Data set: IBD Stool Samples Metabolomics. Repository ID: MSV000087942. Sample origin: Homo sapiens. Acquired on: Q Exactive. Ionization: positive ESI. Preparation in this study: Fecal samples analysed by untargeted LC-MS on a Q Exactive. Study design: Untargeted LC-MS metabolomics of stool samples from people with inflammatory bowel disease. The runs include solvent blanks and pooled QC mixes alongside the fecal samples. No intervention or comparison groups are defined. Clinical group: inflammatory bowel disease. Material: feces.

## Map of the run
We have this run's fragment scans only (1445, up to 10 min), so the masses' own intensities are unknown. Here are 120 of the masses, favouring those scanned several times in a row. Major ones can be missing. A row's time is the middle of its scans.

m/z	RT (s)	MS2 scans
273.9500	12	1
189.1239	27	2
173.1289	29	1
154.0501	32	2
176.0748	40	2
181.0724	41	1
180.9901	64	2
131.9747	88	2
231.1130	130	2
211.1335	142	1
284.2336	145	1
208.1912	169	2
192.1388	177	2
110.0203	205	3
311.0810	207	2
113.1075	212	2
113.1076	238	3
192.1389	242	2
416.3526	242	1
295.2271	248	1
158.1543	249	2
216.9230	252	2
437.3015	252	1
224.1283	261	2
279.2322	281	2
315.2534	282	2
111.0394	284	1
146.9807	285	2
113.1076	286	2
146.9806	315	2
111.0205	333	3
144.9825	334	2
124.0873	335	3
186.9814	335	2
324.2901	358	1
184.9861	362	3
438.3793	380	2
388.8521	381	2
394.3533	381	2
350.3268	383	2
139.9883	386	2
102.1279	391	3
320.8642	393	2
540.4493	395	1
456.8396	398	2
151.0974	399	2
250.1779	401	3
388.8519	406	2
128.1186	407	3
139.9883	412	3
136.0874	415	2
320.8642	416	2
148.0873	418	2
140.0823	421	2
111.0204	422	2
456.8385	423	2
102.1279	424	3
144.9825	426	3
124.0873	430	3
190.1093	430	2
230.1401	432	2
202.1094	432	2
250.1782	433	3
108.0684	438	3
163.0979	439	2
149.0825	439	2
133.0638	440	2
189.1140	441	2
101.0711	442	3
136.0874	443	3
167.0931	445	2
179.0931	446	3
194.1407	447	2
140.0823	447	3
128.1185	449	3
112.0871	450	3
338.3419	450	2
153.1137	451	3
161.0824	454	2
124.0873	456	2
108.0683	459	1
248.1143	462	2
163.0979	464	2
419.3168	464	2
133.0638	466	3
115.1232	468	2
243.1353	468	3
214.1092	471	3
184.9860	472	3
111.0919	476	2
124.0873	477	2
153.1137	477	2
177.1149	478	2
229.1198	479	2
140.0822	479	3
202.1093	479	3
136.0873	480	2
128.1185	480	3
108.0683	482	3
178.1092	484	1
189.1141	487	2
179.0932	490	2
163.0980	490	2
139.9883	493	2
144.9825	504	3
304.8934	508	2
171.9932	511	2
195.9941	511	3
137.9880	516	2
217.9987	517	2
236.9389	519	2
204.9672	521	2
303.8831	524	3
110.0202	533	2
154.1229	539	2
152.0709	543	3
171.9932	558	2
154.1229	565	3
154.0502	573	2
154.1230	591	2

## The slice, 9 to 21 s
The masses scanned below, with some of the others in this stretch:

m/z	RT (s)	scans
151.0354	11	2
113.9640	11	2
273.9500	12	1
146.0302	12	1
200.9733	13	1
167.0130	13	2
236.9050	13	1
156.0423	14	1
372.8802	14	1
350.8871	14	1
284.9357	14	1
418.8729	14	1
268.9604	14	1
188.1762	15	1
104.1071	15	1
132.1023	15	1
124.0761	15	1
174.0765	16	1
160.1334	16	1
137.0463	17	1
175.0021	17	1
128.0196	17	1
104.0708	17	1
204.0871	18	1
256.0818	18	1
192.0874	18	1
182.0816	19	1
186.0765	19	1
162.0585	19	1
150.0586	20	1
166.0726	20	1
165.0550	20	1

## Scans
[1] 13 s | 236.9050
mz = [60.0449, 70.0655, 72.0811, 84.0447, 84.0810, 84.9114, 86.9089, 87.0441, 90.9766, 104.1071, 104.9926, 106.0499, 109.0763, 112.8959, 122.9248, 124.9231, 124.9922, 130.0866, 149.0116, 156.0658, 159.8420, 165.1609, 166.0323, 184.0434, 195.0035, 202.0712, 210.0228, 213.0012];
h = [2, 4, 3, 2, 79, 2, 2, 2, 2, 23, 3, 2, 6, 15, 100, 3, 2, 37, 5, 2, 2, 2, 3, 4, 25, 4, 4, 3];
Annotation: No annotation.

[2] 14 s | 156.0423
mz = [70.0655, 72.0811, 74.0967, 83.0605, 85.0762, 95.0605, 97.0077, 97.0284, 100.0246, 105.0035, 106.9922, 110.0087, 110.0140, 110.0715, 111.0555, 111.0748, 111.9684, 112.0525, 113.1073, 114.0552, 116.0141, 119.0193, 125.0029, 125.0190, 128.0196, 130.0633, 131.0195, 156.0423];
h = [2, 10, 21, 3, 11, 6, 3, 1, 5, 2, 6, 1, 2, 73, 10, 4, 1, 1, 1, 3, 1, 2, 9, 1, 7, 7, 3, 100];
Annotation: Tentative composition C5H11KNO2+. This ion alone may not settle the call.

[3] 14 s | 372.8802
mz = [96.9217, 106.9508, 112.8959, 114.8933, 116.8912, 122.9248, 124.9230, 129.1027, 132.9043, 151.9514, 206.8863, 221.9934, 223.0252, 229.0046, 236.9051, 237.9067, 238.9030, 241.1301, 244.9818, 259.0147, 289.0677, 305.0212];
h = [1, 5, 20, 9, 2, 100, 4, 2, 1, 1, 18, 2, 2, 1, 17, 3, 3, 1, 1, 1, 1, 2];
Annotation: Likely inorganic or metal-containing ion. Confidence 0.80.

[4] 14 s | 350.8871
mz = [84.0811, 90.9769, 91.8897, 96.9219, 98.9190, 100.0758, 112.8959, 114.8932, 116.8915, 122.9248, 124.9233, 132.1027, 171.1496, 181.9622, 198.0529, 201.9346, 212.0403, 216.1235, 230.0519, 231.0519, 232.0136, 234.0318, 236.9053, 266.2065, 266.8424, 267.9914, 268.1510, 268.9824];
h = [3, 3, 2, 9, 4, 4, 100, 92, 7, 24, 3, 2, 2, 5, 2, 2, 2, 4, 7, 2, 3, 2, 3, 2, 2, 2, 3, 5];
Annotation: Likely inorganic or metal-containing ion. Confidence 0.80.

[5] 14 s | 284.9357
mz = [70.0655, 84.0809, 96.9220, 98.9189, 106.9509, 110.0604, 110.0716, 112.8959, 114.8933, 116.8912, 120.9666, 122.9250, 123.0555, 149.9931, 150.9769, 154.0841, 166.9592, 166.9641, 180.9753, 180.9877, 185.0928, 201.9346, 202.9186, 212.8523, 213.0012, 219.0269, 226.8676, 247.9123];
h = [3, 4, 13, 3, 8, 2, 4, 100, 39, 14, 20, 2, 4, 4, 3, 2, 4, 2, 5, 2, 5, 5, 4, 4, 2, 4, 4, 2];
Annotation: Likely inorganic or metal-containing ion. Confidence 0.65.

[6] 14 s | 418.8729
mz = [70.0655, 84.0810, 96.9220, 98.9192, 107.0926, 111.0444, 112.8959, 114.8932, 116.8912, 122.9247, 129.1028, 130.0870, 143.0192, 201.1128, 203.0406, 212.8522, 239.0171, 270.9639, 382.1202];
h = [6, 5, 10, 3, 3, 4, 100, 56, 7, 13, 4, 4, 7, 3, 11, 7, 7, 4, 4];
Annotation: Likely inorganic or metal-containing ion. Confidence 0.80.

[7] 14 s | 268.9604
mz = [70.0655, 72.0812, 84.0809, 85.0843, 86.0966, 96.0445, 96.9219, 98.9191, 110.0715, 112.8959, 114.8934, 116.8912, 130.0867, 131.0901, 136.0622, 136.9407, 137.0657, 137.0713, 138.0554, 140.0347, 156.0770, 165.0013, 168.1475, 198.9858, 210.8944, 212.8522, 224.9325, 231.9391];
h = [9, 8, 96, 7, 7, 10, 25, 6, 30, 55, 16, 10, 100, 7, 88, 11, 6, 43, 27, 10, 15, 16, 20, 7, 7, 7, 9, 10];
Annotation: No confident match or formula.

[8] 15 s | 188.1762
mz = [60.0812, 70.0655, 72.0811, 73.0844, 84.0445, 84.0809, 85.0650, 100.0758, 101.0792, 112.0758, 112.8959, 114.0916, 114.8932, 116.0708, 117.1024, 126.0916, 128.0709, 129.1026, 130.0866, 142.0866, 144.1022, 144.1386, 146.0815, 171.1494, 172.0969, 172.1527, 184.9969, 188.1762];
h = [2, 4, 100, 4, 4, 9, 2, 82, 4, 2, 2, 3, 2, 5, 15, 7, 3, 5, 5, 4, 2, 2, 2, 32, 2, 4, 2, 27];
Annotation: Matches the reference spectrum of N1-Acetylspermidine. Formula C9H21N3O, ion [M+H]+, structure C(CCCN)NCCCNC(C)=O. A positional isomer or stereoisomer could give the same spectrum.
Peaks: 188.1762 C9H22N3O+ precursor | 171.1494 C9H19N2O+ loss of NH3 | 117.1024 C5H13N2O+ (*NCCCNC(C)=O) | 114.0916 C6H12NO+ loss of C3H10N2 | 100.0758 C5H10NO+ (*CCCNC(C)=O) | 84.0809 C5H10N+ loss of C4H12N2O | 84.0445 C4H6NO+ | 72.0811 C4H10N+ (*CCCCN) | 70.0655 C4H8N+ loss of C5H14N2O | 60.0812 C3H10N+ loss of C6H12N2O

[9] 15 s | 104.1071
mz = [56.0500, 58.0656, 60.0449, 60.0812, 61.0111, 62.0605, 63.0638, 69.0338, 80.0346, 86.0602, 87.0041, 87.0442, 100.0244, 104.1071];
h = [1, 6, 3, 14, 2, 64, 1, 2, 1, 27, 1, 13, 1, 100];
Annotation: The ion is C5H14NO+. Confidence 1.00.
Peaks: 104.1071 C5H14NO+ precursor | 62.0605 C2H8NO+ loss of C3H6 | 60.0812 C3H10N+ loss of C2H4O | 60.0449 C2H6NO+ loss of C3H8 | 58.0656 C3H8N+ loss of C2H6O

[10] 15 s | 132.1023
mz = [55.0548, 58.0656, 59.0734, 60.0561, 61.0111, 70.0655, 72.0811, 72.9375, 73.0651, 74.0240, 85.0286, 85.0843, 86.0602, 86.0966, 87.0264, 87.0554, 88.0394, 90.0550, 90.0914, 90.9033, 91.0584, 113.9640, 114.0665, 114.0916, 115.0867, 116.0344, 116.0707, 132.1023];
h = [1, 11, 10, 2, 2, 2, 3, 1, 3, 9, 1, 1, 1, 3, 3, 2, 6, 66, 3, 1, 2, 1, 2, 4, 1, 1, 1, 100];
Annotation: Likely formula C6H13NO2 ([M+H]+, ion C6H14NO2+). Confidence 0.79.
Peaks: 132.1023 C6H14NO2+ precursor | 114.0916 C6H12NO+ loss of H2O | 90.0914 C4H12NO+ loss of C2H2O | 90.0550 C3H8NO2+ loss of C3H6 | 88.0394 C3H6NO2+ loss of C3H8 | 86.0966 C5H12N+ loss of CH2O2 | 74.0240 C2H4NO2+ loss of C4H10 | 73.0651 C4H9O+ loss of C2H5NO | 72.0811 C4H10N+ loss of C2H4O2 | 58.0656 C3H8N+ loss of C3H6O2

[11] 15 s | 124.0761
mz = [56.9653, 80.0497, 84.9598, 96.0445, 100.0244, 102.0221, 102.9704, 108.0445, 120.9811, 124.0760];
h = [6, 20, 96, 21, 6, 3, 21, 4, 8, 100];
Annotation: The ion is C7H10NO+. This scan alone may not settle the call.

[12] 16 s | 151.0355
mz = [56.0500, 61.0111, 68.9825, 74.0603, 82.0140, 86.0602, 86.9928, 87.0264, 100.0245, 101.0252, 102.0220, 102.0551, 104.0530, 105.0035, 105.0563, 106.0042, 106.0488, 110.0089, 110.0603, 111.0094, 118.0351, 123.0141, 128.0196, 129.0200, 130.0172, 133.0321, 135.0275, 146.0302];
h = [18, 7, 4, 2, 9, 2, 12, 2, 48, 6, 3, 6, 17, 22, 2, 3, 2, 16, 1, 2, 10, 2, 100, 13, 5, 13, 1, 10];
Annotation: Likely magnesium adduct ion: MgC5H7N2O2+. This scan alone may not settle the call. Confidence 0.77.

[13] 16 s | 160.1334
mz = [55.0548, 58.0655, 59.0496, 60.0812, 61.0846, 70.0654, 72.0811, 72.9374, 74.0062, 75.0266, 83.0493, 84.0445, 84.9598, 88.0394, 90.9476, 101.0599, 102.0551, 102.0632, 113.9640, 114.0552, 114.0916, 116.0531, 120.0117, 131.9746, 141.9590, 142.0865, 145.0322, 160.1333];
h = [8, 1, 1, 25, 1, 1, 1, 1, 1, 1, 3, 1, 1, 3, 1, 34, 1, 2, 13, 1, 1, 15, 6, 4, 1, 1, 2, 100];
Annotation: The ion is C8H18NO2+. Confidence 1.00.
Peaks: 160.1333 C8H18NO2+ precursor | 101.0599 C5H9O2+ loss of C3H9N | 88.0394 C3H6NO2+ loss of C5H12 | 83.0493 C5H7O+ | 60.0812 C3H10N+ loss of C5H8O2 | 59.0496 C3H7O+ loss of C5H11NO | 55.0548 C4H7+ loss of C4H11NO2

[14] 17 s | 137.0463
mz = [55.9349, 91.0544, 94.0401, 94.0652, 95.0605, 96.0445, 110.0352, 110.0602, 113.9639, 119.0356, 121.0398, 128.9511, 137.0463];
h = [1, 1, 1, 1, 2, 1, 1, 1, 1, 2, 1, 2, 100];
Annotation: Likely formula C5H4N4O ([M+H]+, ion C5H5N4O+).

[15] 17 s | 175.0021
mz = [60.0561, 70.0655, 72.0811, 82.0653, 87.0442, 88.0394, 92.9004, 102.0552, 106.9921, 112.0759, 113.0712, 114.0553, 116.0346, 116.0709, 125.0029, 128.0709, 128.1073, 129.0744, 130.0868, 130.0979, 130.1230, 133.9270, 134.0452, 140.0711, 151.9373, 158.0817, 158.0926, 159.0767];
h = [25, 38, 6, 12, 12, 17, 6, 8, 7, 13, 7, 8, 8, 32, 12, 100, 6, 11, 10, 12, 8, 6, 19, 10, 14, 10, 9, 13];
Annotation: Comes out with scan 14, and together they fit one molecule, C5H4N4O, as [M+H]+ there and [M+K]+ here. Going by this scan only: No confident match or formula.

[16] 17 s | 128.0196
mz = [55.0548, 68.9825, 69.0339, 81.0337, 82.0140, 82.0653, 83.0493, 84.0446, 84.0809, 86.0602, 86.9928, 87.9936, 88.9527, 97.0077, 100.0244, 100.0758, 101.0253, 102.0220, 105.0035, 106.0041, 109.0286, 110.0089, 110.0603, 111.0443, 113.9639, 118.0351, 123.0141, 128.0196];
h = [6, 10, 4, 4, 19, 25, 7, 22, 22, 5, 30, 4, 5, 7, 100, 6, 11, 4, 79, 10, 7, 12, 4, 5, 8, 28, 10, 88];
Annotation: Likely magnesium adduct ion: MgC3H6NO3+. Confidence 0.73.

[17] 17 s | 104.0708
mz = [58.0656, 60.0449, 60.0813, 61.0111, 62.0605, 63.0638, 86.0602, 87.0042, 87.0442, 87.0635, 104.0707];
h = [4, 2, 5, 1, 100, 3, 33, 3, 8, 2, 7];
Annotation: [M+H]+ of C4H9NO2; best candidate, uncertain: N-(2-Hydroxyethyl)acetamide, CC(=O)NCCO. This scan alone may not settle the call. Confidence 0.67.
Peaks: 104.0707 C4H10NO2+ precursor | 87.0442 C4H7O2+ loss of NH3 | 86.0602 C4H8NO+ loss of H2O | 62.0605 C2H8NO+ loss of C2H2O | 60.0813 C3H10N+ loss of CO2
Candidates for C4H9NO2 [M+H]+, with the chance of each: N-(2-Hydroxyethyl)acetamide, CC(=O)NCCO, p=0.67 | 2-aminoethyl Acetate, CC(=O)OCCN, p=0.03 | not listed, p=0.30

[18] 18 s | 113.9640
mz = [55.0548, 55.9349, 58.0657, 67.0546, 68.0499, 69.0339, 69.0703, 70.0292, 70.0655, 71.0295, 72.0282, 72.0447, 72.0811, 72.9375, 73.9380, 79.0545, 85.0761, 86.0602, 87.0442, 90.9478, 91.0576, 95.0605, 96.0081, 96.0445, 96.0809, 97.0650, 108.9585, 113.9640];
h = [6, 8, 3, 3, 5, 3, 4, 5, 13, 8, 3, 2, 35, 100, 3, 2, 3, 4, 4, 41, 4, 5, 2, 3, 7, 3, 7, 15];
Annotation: Likely iron adduct ion: FeC2H4NO+. Confidence 0.97.

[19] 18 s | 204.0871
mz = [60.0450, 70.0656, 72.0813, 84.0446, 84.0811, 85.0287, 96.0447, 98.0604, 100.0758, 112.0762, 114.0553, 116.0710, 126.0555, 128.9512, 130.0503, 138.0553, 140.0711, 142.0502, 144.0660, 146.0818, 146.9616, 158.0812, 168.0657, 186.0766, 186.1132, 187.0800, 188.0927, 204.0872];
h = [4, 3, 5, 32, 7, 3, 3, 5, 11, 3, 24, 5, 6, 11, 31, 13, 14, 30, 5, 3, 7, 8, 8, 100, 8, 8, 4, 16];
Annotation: Likely formula C8H13NO5 ([M+H]+, ion C8H14NO5+). Confidence 0.84.
Peaks: 204.0872 C8H14NO5+ precursor | 186.0766 C8H12NO4+ loss of H2O | 168.0657 C8H10NO3+ loss of 2 H2O | 158.0812 C7H12NO3+ loss of CH2O2 | 144.0660 C6H10NO3+ loss of C2H4O2 | 142.0502 C6H8NO3+ loss of C2H6O2 | 140.0711 C7H10NO2+ loss of CH2O2 + H2O | 138.0553 C7H8NO2+ | 130.0503 C5H8NO3+ loss of C3H6O2 | 126.0555 C6H8NO2+ loss of C2H6O3 | 116.0710 C5H10NO2+ loss of C3H4O3 | 114.0553 C5H8NO2+ loss of C3H6O3 | 100.0758 C5H10NO+ loss of C3H4O4 | 98.0604 C5H8NO+ loss of C3H6O4 | 84.0811 C5H10N+ loss of C3H4O5 | 84.0446 C4H6NO+ loss of C4H8O4 | 72.0813 C4H10N+ loss of C4H4O5 | 60.0450 C2H6NO+ loss of C6H8O4

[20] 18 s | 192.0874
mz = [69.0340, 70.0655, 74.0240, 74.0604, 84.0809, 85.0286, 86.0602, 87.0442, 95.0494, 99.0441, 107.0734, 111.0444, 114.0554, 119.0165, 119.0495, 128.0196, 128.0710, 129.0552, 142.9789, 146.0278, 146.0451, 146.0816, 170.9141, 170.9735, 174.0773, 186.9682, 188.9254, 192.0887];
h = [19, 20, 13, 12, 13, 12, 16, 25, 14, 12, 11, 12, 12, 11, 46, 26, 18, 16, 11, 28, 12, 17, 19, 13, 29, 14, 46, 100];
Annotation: Losses from the precursor: H2O to 174.0773, CH2O2 to 146.0816, C2H6O to 146.0451, CH2O2 + H2O to 128.0710. Fragments with one fitting formula: 174.0773 C8H8N5+, 146.0816 C6H12NO3+, 146.0451 C5H8NO4+, 129.0552 C6H9O3+, 128.0710 C6H10NO2+, 114.0554 C5H8NO2+, 99.0441 C5H7O2+, 87.0442 C4H7O2+, 86.0602 C4H8NO+, 85.0286 C4H5O2+, 84.0809 C5H10N+, 74.0604 C3H8NO+, 74.0240 C2H4NO2+, 70.0655 C4H8N+, 69.0340 C4H5O+. Possible markers: 84.0809 (lysine or pipecolate immonium), 70.0655 (proline immonium).

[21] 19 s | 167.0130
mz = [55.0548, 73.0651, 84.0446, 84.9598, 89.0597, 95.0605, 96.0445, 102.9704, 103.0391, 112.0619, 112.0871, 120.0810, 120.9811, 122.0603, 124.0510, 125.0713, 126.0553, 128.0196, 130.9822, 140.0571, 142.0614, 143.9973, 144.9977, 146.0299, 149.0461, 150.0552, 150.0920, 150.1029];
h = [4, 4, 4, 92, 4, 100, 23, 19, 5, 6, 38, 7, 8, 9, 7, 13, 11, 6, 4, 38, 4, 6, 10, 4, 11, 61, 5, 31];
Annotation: Likely calcium adduct ion: CaC5H7N2O2+. This scan alone may not settle the call. Confidence 0.84.

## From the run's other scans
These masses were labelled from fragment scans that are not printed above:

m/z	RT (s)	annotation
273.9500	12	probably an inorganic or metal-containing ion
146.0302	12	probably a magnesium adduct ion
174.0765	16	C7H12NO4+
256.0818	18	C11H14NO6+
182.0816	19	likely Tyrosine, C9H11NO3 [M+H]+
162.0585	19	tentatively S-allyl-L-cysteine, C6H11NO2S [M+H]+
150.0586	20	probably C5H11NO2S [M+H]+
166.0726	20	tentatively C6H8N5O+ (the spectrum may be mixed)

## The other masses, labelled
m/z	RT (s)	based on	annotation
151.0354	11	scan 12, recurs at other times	probably a magnesium adduct ion (perhaps background, or a peak's tail)
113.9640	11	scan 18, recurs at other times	probably an iron adduct ion (perhaps background, or a peak's tail)
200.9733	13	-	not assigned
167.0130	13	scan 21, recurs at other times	probably a calcium adduct ion (perhaps background, or a peak's tail)
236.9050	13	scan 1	not assigned
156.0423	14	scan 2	tentatively C5H11KNO2+
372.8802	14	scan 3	probably an inorganic or metal-containing ion
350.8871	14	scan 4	probably an inorganic or metal-containing ion
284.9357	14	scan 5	probably an inorganic or metal-containing ion
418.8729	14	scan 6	probably an inorganic or metal-containing ion
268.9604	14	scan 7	not assigned
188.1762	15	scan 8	putatively N1-Acetylspermidine, C9H21N3O [M+H]+
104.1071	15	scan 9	C5H14NO+
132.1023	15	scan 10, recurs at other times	probably C6H13NO2 [M+H]+ (perhaps background, or a peak's tail)
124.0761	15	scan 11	probably C7H10NO+
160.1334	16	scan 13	C8H18NO2+
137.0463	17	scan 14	probably C5H4N4O [M+H]+
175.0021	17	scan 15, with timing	probably [M+K]+ of the molecule that gives 137.0463 (C5H4N4O)
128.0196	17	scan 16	probably a magnesium adduct ion
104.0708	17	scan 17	tentatively N-(2-Hydroxyethyl)acetamide, C4H9NO2 [M+H]+
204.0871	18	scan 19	probably C8H13NO5 [M+H]+
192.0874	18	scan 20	not assigned
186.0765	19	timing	probably [M+H-H2O]+ of the molecule that gives 204.0871 (C8H13NO5)
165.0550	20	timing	probably [M+H-NH3]+ of the molecule that gives 182.0816 (likely Tyrosine)

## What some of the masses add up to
- At 17 s, 2 masses probably come from one molecule, C5H4N4O: 137.0463 [M+H]+ and 175.0021 [M+K]+.
- At 18 s, 2 masses probably come from one molecule, C8H13NO5: 204.0871 [M+H]+ and 186.0765 [M+H-H2O]+.
- At 19 s, 2 masses probably come from one molecule, likely Tyrosine (C9H11NO3): 182.0816 [M+H]+ and 165.0550 [M+H-NH3]+.